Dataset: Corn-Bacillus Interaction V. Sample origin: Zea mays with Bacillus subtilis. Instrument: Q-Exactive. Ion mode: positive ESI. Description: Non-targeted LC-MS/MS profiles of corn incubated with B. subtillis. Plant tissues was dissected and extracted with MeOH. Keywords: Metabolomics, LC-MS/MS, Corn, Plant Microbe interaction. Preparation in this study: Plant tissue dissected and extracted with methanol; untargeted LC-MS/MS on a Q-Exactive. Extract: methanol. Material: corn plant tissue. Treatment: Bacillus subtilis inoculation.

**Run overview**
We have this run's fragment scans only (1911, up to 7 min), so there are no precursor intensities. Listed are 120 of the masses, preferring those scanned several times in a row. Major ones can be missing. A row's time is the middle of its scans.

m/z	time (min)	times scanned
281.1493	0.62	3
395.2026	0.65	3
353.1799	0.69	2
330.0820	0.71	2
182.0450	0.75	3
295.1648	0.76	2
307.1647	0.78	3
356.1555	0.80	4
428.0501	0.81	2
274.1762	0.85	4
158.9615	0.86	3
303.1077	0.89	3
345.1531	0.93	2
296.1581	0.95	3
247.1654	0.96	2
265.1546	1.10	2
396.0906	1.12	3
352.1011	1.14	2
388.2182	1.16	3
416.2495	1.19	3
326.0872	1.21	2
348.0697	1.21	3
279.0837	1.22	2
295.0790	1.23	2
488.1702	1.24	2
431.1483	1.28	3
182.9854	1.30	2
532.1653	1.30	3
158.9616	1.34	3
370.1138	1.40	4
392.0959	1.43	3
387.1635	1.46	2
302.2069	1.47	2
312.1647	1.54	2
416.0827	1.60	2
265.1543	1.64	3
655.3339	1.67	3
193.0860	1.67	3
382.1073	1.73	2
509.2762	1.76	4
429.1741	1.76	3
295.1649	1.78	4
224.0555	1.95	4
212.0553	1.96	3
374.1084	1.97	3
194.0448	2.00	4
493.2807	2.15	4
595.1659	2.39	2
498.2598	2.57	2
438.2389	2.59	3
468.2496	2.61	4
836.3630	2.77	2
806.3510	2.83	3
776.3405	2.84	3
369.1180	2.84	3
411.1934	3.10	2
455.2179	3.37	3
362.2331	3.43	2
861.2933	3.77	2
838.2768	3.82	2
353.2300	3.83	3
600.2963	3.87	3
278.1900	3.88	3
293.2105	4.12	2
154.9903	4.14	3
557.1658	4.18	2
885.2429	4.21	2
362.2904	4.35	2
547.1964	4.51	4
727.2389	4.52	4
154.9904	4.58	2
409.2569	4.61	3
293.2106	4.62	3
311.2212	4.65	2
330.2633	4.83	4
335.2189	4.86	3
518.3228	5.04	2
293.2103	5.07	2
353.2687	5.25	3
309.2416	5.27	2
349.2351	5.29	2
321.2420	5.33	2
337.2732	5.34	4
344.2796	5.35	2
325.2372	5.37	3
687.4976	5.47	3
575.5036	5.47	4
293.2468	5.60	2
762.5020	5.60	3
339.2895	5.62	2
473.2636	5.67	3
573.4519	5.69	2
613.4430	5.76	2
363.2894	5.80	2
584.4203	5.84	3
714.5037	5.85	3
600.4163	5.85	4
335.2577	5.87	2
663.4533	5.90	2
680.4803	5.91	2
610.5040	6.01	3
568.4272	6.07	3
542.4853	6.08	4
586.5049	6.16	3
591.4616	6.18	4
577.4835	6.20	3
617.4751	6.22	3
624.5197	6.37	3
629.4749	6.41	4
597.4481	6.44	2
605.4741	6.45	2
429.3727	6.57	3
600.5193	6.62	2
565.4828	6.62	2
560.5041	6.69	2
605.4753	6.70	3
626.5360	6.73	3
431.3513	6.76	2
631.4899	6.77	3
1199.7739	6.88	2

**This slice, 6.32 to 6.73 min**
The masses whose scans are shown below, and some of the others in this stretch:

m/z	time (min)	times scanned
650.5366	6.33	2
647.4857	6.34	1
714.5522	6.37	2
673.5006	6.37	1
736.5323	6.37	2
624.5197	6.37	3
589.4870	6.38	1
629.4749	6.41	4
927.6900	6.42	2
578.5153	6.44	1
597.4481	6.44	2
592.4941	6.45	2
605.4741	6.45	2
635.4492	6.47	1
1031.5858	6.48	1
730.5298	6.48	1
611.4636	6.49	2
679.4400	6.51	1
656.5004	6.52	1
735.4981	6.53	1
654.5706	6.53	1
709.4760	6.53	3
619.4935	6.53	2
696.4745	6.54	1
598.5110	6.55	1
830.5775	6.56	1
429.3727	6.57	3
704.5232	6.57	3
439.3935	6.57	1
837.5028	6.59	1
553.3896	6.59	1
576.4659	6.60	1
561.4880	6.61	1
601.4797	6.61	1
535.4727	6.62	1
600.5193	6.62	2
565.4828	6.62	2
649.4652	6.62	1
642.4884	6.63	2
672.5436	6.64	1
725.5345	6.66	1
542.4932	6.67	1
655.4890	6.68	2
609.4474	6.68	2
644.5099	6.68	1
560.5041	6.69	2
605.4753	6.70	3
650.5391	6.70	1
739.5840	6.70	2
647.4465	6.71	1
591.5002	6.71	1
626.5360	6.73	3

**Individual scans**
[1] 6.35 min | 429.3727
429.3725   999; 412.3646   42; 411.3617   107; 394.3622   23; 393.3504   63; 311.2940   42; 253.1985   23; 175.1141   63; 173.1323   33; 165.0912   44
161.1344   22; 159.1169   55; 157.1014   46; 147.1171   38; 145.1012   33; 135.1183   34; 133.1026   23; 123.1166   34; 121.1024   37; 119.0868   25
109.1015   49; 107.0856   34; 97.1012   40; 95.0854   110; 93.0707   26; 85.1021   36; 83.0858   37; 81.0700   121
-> Ion C29H49O2+, likely [M+H]+ of C29H48O2; structure open. Estimated probability 0.95. Likely class: Steroids and steroid derivatives.
Peak assignments: m/z 429.3725 precursor; m/z 411.3617 C29H47O+ (H2O lost); m/z 394.3622 C29H46+•; m/z 393.3504 C29H45+ (2 H2O lost); m/z 311.2940 C20H39O2+ (C9H10 lost); m/z 173.1323 C13H17+; m/z 165.0912 C10H13O2+; m/z 159.1169 C12H15+; m/z 157.1014 C12H13+; m/z 147.1171 C11H15+; m/z 145.1012 C11H13+; m/z 123.1166 C9H15+; m/z 109.1015 C8H13+; m/z 107.0856 C8H11+; m/z 97.1012 C7H13+; m/z 95.0854 C7H11+; m/z 93.0707 C7H9+; m/z 85.1021 C6H13+; m/z 83.0858 C6H11+; m/z 81.0700 C6H9+
Structure candidates for C29H48O2 [M+H]+, most likely first: 46% CCC(CCC(C)C1CCC2C3C(=O)C=C4CC(O)CCC4(C)C3CCC12C)C(C)C; 8% Stigmastane-3,6-dione, CCC(CCC(C)C1CCC2C3CC(=O)C4CC(=O)CCC4(C)C3CCC12C)C(C)C; 4% CCC(CCC(C)C1CCC2C3C(C=O)=C4CC(O)CCC4(C)C3CCC12C)C(C)C; 3% CCC(CCC(C)C1CCC2C3C(=O)C(=O)C4CCCCC4(C)C3CCC12C)C(C)C; 39% not listed

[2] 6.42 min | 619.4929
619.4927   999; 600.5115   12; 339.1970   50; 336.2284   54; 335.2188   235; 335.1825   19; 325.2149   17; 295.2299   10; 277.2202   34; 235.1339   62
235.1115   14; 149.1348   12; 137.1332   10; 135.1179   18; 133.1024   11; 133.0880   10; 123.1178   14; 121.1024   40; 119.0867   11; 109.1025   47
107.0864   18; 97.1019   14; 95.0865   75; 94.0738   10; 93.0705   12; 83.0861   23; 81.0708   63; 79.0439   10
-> By mass alone: 135.1179 C10H15+, 123.1178 C9H15+, 121.1024 C9H13+, 107.0864 C8H11+, 97.1019 C7H13+, 95.0865 C7H11+, 83.0861 C6H11+, 81.0708 C6H9+. No confident formula. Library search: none.

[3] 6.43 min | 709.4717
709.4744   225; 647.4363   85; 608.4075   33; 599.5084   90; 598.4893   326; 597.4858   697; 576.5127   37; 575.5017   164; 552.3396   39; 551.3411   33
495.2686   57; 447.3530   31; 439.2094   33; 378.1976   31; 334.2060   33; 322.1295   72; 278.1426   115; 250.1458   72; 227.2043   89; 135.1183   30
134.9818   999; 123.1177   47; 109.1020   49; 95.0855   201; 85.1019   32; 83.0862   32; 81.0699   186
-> Ion C38H71NaO8P+, likely [M+Na]+ of C38H71O8P; structure open. Estimated probability 0.88. Likely class: Glycerophospholipids.
Peak assignments: m/z 709.4744 precursor; m/z 647.4363 C36H65NaO6P+ (C2H6O2 lost); m/z 134.9818 CH5NaO4P+; m/z 123.1177 C9H15+; m/z 109.1020 C8H13+; m/z 95.0855 C7H11+; m/z 81.0699 C6H9+

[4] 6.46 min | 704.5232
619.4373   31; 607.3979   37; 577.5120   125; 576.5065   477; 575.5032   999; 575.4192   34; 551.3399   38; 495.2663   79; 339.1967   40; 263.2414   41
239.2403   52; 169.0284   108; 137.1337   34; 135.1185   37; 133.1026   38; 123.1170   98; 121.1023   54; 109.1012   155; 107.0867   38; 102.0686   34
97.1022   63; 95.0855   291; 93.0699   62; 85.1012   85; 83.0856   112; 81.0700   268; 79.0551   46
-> The ion is C38H75NO8P+. Estimated probability 0.99. Likely class: Glycerophospholipids.
Peak assignments: m/z 575.5032 C37H67O4+; m/z 123.1170 C9H15+; m/z 121.1023 C9H13+; m/z 109.1012 C8H13+; m/z 97.1022 C7H13+; m/z 95.0855 C7H11+; m/z 93.0699 C7H9+; m/z 85.1012 C6H13+; m/z 83.0856 C6H11+; m/z 81.0700 C6H9+; m/z 79.0551 C6H7+

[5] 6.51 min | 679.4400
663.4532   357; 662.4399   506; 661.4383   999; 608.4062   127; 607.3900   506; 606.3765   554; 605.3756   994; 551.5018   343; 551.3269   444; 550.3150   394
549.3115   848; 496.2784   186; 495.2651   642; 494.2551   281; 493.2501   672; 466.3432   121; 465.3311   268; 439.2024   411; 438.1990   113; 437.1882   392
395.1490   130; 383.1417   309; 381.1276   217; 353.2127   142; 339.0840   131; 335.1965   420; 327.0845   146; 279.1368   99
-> No confident formula. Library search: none.

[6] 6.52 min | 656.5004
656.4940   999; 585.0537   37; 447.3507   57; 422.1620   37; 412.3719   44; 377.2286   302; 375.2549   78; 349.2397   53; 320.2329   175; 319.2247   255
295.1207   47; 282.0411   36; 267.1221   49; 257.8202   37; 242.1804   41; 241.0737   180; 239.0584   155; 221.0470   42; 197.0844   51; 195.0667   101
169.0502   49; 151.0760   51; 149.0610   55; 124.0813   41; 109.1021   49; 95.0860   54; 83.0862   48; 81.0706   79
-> By mass alone: 109.1021 C8H13+, 95.0860 C7H11+, 83.0862 C6H11+, 81.0706 C6H9+. No confident formula. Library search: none.

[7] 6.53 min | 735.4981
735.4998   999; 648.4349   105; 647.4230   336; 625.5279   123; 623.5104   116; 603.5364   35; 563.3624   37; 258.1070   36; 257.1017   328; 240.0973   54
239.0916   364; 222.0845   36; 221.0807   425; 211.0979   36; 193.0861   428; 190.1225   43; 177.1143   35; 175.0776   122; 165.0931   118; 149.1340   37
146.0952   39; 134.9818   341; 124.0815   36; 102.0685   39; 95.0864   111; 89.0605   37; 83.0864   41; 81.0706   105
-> By mass alone: 95.0864 C7H11+, 89.0605 C4H9O2+, 83.0864 C6H11+, 81.0706 C6H9+. No confident formula. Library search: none.

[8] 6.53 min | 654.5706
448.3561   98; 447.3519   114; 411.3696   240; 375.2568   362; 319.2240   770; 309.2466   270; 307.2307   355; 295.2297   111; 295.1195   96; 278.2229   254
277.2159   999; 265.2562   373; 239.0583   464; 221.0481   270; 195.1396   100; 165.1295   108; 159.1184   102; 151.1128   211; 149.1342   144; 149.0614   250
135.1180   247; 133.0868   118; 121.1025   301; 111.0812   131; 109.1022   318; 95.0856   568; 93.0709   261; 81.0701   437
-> Ion formula probably C39H76NO6+. A better scan would help confirm this. Estimated probability 0.54.
Peak assignments: m/z 309.2466 C22H31N+•; m/z 307.2307 C22H29N+•; m/z 295.2297 C21H29N+•; m/z 278.2229 C18H30O2+•; m/z 277.2159 C18H29O2+; m/z 151.1128 C10H15O+; m/z 135.1180 C10H15+; m/z 111.0812 C7H11O+; m/z 109.1022 C8H13+; m/z 95.0856 C7H11+; m/z 93.0709 C7H9+; m/z 81.0701 C6H9+

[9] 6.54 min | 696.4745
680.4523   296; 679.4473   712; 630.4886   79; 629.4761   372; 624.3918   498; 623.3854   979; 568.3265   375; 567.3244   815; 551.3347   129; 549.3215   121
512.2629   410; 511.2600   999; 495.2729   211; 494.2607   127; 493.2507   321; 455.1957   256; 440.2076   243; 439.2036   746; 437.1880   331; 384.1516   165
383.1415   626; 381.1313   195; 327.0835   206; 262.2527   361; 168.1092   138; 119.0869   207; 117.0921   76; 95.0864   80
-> Neutral losses: NH3 to 679.4473. By mass alone: 117.0921 C6H13O2+, 95.0864 C7H11+. No confident formula. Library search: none.

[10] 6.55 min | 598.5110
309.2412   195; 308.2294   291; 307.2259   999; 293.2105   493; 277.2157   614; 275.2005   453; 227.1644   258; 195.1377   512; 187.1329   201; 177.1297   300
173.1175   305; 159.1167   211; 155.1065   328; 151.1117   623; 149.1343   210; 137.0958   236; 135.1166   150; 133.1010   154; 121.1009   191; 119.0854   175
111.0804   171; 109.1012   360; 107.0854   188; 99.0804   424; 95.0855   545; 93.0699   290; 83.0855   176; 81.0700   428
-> By mass alone: 159.1167 C12H15+, 135.1166 C10H15+, 133.1010 C10H13+, 121.1009 C9H13+, 119.0854 C9H11+, 109.1012 C8H13+, 107.0854 C8H11+, 95.0855 C7H11+, 93.0699 C7H9+, 83.0855 C6H11+, 81.0700 C6H9+. No confident formula. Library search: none.

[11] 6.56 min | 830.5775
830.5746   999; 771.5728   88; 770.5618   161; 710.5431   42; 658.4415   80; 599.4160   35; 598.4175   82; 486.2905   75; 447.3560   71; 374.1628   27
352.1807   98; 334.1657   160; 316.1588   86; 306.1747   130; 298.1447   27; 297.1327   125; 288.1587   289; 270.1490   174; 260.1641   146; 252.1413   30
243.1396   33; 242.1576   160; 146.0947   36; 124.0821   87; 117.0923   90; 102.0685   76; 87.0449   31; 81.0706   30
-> By mass alone: 87.0449 C4H7O2+, 81.0706 C6H9+. No confident formula. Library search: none.

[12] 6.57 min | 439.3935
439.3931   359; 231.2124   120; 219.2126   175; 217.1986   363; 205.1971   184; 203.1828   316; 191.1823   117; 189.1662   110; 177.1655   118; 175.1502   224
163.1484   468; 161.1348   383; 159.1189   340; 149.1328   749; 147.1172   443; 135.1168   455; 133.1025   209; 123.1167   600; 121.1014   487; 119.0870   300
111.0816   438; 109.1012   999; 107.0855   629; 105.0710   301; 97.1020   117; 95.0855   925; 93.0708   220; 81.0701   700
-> Ion formula probably C31H51O+. Estimated probability 0.82.
Peak assignments: m/z 439.3931 precursor; m/z 231.2124 C17H27+; m/z 163.1484 C12H19+; m/z 149.1328 C11H17+; m/z 147.1172 C11H15+; m/z 135.1168 C10H15+; m/z 123.1167 C9H15+; m/z 121.1014 C9H13+; m/z 111.0816 C7H11O+; m/z 109.1012 C8H13+; m/z 107.0855 C8H11+; m/z 105.0710 C8H9+; m/z 97.1020 C7H13+; m/z 95.0855 C7H11+; m/z 93.0708 C7H9+; m/z 81.0701 C6H9+

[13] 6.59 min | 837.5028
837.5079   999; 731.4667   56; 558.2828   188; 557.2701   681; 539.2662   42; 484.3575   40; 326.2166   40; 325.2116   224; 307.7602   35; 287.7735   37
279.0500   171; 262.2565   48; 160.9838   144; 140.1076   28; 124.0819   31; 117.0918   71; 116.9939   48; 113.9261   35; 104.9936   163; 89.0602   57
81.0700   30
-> By mass alone: 117.0918 C6H13O2+, 89.0602 C4H9O2+. No confident formula. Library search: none.

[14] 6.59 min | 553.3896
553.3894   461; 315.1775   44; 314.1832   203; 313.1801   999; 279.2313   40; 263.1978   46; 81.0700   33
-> Ion C30H58NaO5S+, likely [M+Na]+ of C30H58O5S; structure open. Estimated probability 0.71.
Peak assignments: m/z 553.3894 precursor; m/z 313.1801 C15H30NaO3S+; m/z 263.1978 C15H28NaO2+
Structure candidates for C30H58O5S [M+Na]+, most likely first: 37% Didodecyl 3,3'-sulphinylbispropionate, CCCCCCCCCCCCOC(=O)CC[S+]([O-])CCC(=O)OCCCCCCCCCCCC; 63% not listed

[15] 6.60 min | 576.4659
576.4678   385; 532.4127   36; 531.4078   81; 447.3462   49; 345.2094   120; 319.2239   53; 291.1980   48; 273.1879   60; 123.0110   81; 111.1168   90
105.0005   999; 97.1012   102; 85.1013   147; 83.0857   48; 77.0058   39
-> Ion C32H66NO5S+, likely [M+NH4]+ of C32H62O5S; structure open. Estimated probability 0.81. Likely class: Carboxylic acids and derivatives.
Peak assignments: m/z 576.4678 precursor; m/z 531.4078 C30H59O5S+ (C2H7N lost); m/z 291.1980 C15H31O3S+; m/z 273.1879 C15H29O2S+; m/z 123.0110 C3H7O3S+; m/z 111.1168 C8H15+; m/z 105.0005 C3H5O2S+; m/z 97.1012 C7H13+; m/z 85.1013 C6H13+; m/z 83.0857 C6H11+
Structure candidates for C32H62O5S [M+NH4]+, most likely first: 19% CCCCCCCCCCCCCCOC(=O)CCS(=O)CCC(=O)OCCCCCCCCCCCC (in silico); 81% not listed

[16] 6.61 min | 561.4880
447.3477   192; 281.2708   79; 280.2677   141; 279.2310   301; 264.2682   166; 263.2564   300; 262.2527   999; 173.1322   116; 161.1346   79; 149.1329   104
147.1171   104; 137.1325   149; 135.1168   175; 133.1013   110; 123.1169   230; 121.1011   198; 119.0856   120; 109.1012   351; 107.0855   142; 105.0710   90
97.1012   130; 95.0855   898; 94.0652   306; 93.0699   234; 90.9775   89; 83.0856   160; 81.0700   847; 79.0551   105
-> The ion is C36H65O4+. Estimated probability 0.99. Likely class: Fatty Acyls.
Peak assignments: m/z 447.3477 C28H47O4+ (C8H18 lost); m/z 279.2310 C18H31O2+; m/z 173.1322 C13H17+; m/z 149.1329 C11H17+; m/z 147.1171 C11H15+; m/z 137.1325 C10H17+; m/z 135.1168 C10H15+; m/z 133.1013 C10H13+; m/z 123.1169 C9H15+; m/z 121.1011 C9H13+; m/z 119.0856 C9H11+; m/z 109.1012 C8H13+; m/z 107.0855 C8H11+; m/z 105.0710 C8H9+; m/z 97.1012 C7H13+; m/z 95.0855 C7H11+; m/z 93.0699 C7H9+; m/z 83.0856 C6H11+; m/z 81.0700 C6H9+; m/z 79.0551 C6H7+

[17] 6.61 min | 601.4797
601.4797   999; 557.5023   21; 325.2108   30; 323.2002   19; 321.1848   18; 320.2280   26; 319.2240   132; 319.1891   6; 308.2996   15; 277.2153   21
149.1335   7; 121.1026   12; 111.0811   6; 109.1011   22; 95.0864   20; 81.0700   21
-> Ion formula probably C36H66NaO5+. Estimated probability 0.71.
Peak assignments: m/z 601.4797 precursor; m/z 319.2240 C18H32NaO3+; m/z 149.1335 C11H17+; m/z 111.0811 C7H11O+; m/z 109.1011 C8H13+; m/z 95.0864 C7H11+; m/z 81.0700 C6H9+
Structure candidates for C36H66O5 [M+Na]+, most likely first: 6% CCCCCCC(O)CC=CCCCCCCCC(=O)OC(=O)CCCCCCCC=CCC(O)CCCCCC; 94% not listed

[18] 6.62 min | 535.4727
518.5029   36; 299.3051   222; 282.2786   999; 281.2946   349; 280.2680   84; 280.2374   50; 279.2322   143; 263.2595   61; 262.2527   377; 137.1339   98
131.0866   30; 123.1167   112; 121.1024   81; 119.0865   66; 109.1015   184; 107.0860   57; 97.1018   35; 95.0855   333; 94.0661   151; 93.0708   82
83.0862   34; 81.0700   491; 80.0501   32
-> Ion formula probably C34H63O4+. A better scan would help confirm this. Much of the strong signal is not assigned to this ion.

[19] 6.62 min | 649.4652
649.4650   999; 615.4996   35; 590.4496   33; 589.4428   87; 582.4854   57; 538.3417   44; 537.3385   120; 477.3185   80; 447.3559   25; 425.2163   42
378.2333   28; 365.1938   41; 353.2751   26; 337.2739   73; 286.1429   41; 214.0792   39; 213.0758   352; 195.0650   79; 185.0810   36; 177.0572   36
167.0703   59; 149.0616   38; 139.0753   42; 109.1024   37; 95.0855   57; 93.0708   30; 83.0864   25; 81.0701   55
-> Ion C36H66NaO8+, likely [M+Na]+ of C36H66O8; structure open. Estimated probability 0.85. Likely class: Carboxylic acids and derivatives. A better scan would help confirm this.
Peak assignments: m/z 649.4650 precursor; m/z 589.4428 C34H62NaO6+ (C2H4O2 lost); m/z 537.3385 C28H50NaO8+ (C8H16 lost); m/z 477.3185 C26H46NaO6+ (C10H20O2 lost); m/z 425.2163 C20H34NaO8+; m/z 365.1938 C18H30NaO6+; m/z 286.1429 C14H22O6+•; m/z 213.0758 C10H13O5+; m/z 195.0650 C10H11O4+; m/z 185.0810 C9H13O4+; m/z 167.0703 C9H11O3+; m/z 139.0753 C8H11O2+; m/z 109.1024 C8H13+; m/z 95.0855 C7H11+; m/z 93.0708 C7H9+; m/z 83.0864 C6H11+; m/z 81.0701 C6H9+

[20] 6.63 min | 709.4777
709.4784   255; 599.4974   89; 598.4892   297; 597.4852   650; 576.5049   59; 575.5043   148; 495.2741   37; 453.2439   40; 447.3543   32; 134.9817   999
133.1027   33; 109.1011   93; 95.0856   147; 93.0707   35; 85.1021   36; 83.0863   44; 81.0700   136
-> Ion C38H71NaO8P+, likely [M+Na]+ of C38H71O8P; structure open. Estimated probability 0.96. Likely class: Glycerophospholipids.
Peak assignments: m/z 709.4784 precursor; m/z 599.4974 C37H68NaO4+ (CH3O4P lost); m/z 134.9817 CH5NaO4P+; m/z 109.1011 C8H13+; m/z 95.0856 C7H11+; m/z 83.0863 C6H11+; m/z 81.0700 C6H9+

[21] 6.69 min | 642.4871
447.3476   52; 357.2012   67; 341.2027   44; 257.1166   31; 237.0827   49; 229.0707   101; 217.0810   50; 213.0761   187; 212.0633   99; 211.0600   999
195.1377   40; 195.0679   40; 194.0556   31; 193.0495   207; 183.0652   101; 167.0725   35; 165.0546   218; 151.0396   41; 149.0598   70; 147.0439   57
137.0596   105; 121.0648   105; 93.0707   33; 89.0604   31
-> Tentatively 4,6-bis(tridecoxycarbonyl)cyclohexane-1,3-dicarboxylic acid, CCCCCCCCCCCCCOC(=O)C1CC(C(=O)OCCCCCCCCCCCCC)C(C(=O)O)CC1C(=O)O or a related isomer (C36H64O8, [M+NH4]+). Estimated probability 0.50. Likely class: Carboxylic acids and derivatives.
Peak assignments: m/z 229.0707 C10H13O6+; m/z 213.0761 C10H13O5+; m/z 211.0600 C10H11O5+; m/z 195.1377 C12H19O2+; m/z 193.0495 C10H9O4+; m/z 183.0652 C9H11O4+; m/z 165.0546 C9H9O3+; m/z 151.0396 C8H7O3+; m/z 149.0598 C9H9O2+; m/z 147.0439 C9H7O2+; m/z 137.0596 C8H9O2+; m/z 121.0648 C8H9O+

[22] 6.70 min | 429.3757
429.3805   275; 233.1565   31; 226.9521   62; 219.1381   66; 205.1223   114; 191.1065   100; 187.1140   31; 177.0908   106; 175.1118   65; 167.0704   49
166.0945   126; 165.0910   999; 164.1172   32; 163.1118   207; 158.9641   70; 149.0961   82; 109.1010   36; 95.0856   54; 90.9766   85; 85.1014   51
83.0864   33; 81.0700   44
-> The ion is C29H49O2+. Estimated probability 0.98. Likely class: Prenol lipids.
Peak assignments: m/z 219.1381 C14H19O2+; m/z 205.1223 C13H17O2+; m/z 191.1065 C12H15O2+; m/z 177.0908 C11H13O2+; m/z 175.1118 C12H15O+; m/z 165.0910 C10H13O2+; m/z 163.1118 C11H15O+; m/z 149.0961 C10H13O+; m/z 95.0856 C7H11+; m/z 85.1014 C6H13+; m/z 81.0700 C6H9+
Structure candidates for C29H48O2 [M+H]+, most likely first: 26% Cc1c(C)c2c(c(C)c1O)CCC(C)(C=CCC(C)CCCC(C)CCCC(C)C)O2; 74% not listed

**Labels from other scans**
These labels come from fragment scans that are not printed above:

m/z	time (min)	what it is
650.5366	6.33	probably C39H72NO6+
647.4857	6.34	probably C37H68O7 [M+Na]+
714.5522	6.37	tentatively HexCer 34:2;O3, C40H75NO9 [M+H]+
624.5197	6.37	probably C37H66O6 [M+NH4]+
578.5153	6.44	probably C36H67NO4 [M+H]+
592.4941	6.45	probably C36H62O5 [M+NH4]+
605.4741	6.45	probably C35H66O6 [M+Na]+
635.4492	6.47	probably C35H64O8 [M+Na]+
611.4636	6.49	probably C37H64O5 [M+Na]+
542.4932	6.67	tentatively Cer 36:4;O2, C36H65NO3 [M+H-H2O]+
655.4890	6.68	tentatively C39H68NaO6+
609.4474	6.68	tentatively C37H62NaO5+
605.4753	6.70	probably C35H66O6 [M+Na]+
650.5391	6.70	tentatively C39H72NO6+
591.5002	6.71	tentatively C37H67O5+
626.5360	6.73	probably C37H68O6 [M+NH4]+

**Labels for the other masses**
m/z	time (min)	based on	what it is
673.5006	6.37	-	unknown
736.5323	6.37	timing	probably [M+Na]+ of the molecule that gives 714.5522 (tentatively HexCer 34:2;O3)
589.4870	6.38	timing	probably [M+H-H2O]+ of the molecule that gives 624.5197 (C37H66O6)
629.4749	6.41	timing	probably [M+Na]+ of the molecule that gives 624.5197 (C37H66O6)
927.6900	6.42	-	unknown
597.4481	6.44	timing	probably [M+Na]+ of the molecule that gives 592.4941 (C36H62O5)
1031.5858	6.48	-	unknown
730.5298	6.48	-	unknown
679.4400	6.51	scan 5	unknown
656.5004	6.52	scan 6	unknown
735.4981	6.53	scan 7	unknown
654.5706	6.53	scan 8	tentatively C39H76NO6+
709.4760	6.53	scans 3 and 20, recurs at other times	probably C38H71O8P [M+Na]+ (perhaps background, or a peak's tail)
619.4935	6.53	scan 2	unknown
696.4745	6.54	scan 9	unknown
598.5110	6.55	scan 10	unknown
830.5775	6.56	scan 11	unknown
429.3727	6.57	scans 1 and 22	probably C29H48O2 [M+H]+
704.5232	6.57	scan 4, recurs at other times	C38H75NO8P+ (perhaps background, or a peak's tail)
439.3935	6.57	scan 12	tentatively C31H51O+
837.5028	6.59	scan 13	unknown
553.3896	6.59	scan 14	probably C30H58O5S [M+Na]+
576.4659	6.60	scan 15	probably C32H62O5S [M+NH4]+
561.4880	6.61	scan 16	C36H65O4+
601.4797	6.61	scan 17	tentatively C36H66NaO5+
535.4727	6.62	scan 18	tentatively C34H63O4+ (the spectrum may be mixed)
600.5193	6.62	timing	probably [M+NH4]+ of the molecule that gives 605.4753 (C35H66O6)
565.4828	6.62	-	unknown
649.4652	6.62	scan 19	probably C36H66O8 [M+Na]+
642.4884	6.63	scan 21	tentatively 4,6-bis(tridecoxycarbonyl)cyclohexane-1,3-dicarboxylic acid or an isomer, C36H64O8 [M+NH4]+, usually a lab contaminant
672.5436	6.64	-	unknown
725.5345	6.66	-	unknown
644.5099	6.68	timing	probably [M+NH4]+ of the molecule that gives 649.4652 (C36H66O8)
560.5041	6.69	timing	probably [M+H]+ of the molecule that gives 542.4932 (tentatively Cer 36:4;O2)
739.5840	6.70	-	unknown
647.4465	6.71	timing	probably [M+Na]+ of the molecule that gives 642.4884 (C36H64O8), usually a lab contaminant

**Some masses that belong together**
- At 6.37 min, 2 masses probably come from one molecule, tentatively HexCer 34:2;O3 (C40H75NO9): 714.5522 [M+H]+ and 736.5323 [M+Na]+.
- At 6.37 min, 3 masses probably come from one molecule, C37H66O6: 624.5197 [M+NH4]+, 629.4749 [M+Na]+ and 589.4870 [M+H-H2O]+.
- At 6.45 min, 2 masses probably come from one molecule, C36H62O5: 592.4941 [M+NH4]+ and 597.4481 [M+Na]+.
- At 6.62 min, 2 masses probably come from one molecule, C36H66O8: 649.4652 [M+Na]+ and 644.5099 [M+NH4]+.
- At 6.63 min, 2 masses probably come from one molecule, tentatively 4,6-bis(tridecoxycarbonyl)cyclohexane-1,3-dicarboxylic acid or an isomer (C36H64O8), usually a lab contaminant: 642.4884 [M+NH4]+ and 647.4465 [M+Na]+.
- At 6.67 min, 2 masses probably come from one molecule, tentatively Cer 36:4;O2 (C36H65NO3): 542.4932 [M+H-H2O]+ and 560.5041 [M+H]+.
- At 6.70 min, 2 masses probably come from one molecule, C35H66O6: 605.4753 [M+Na]+ and 600.5193 [M+NH4]+.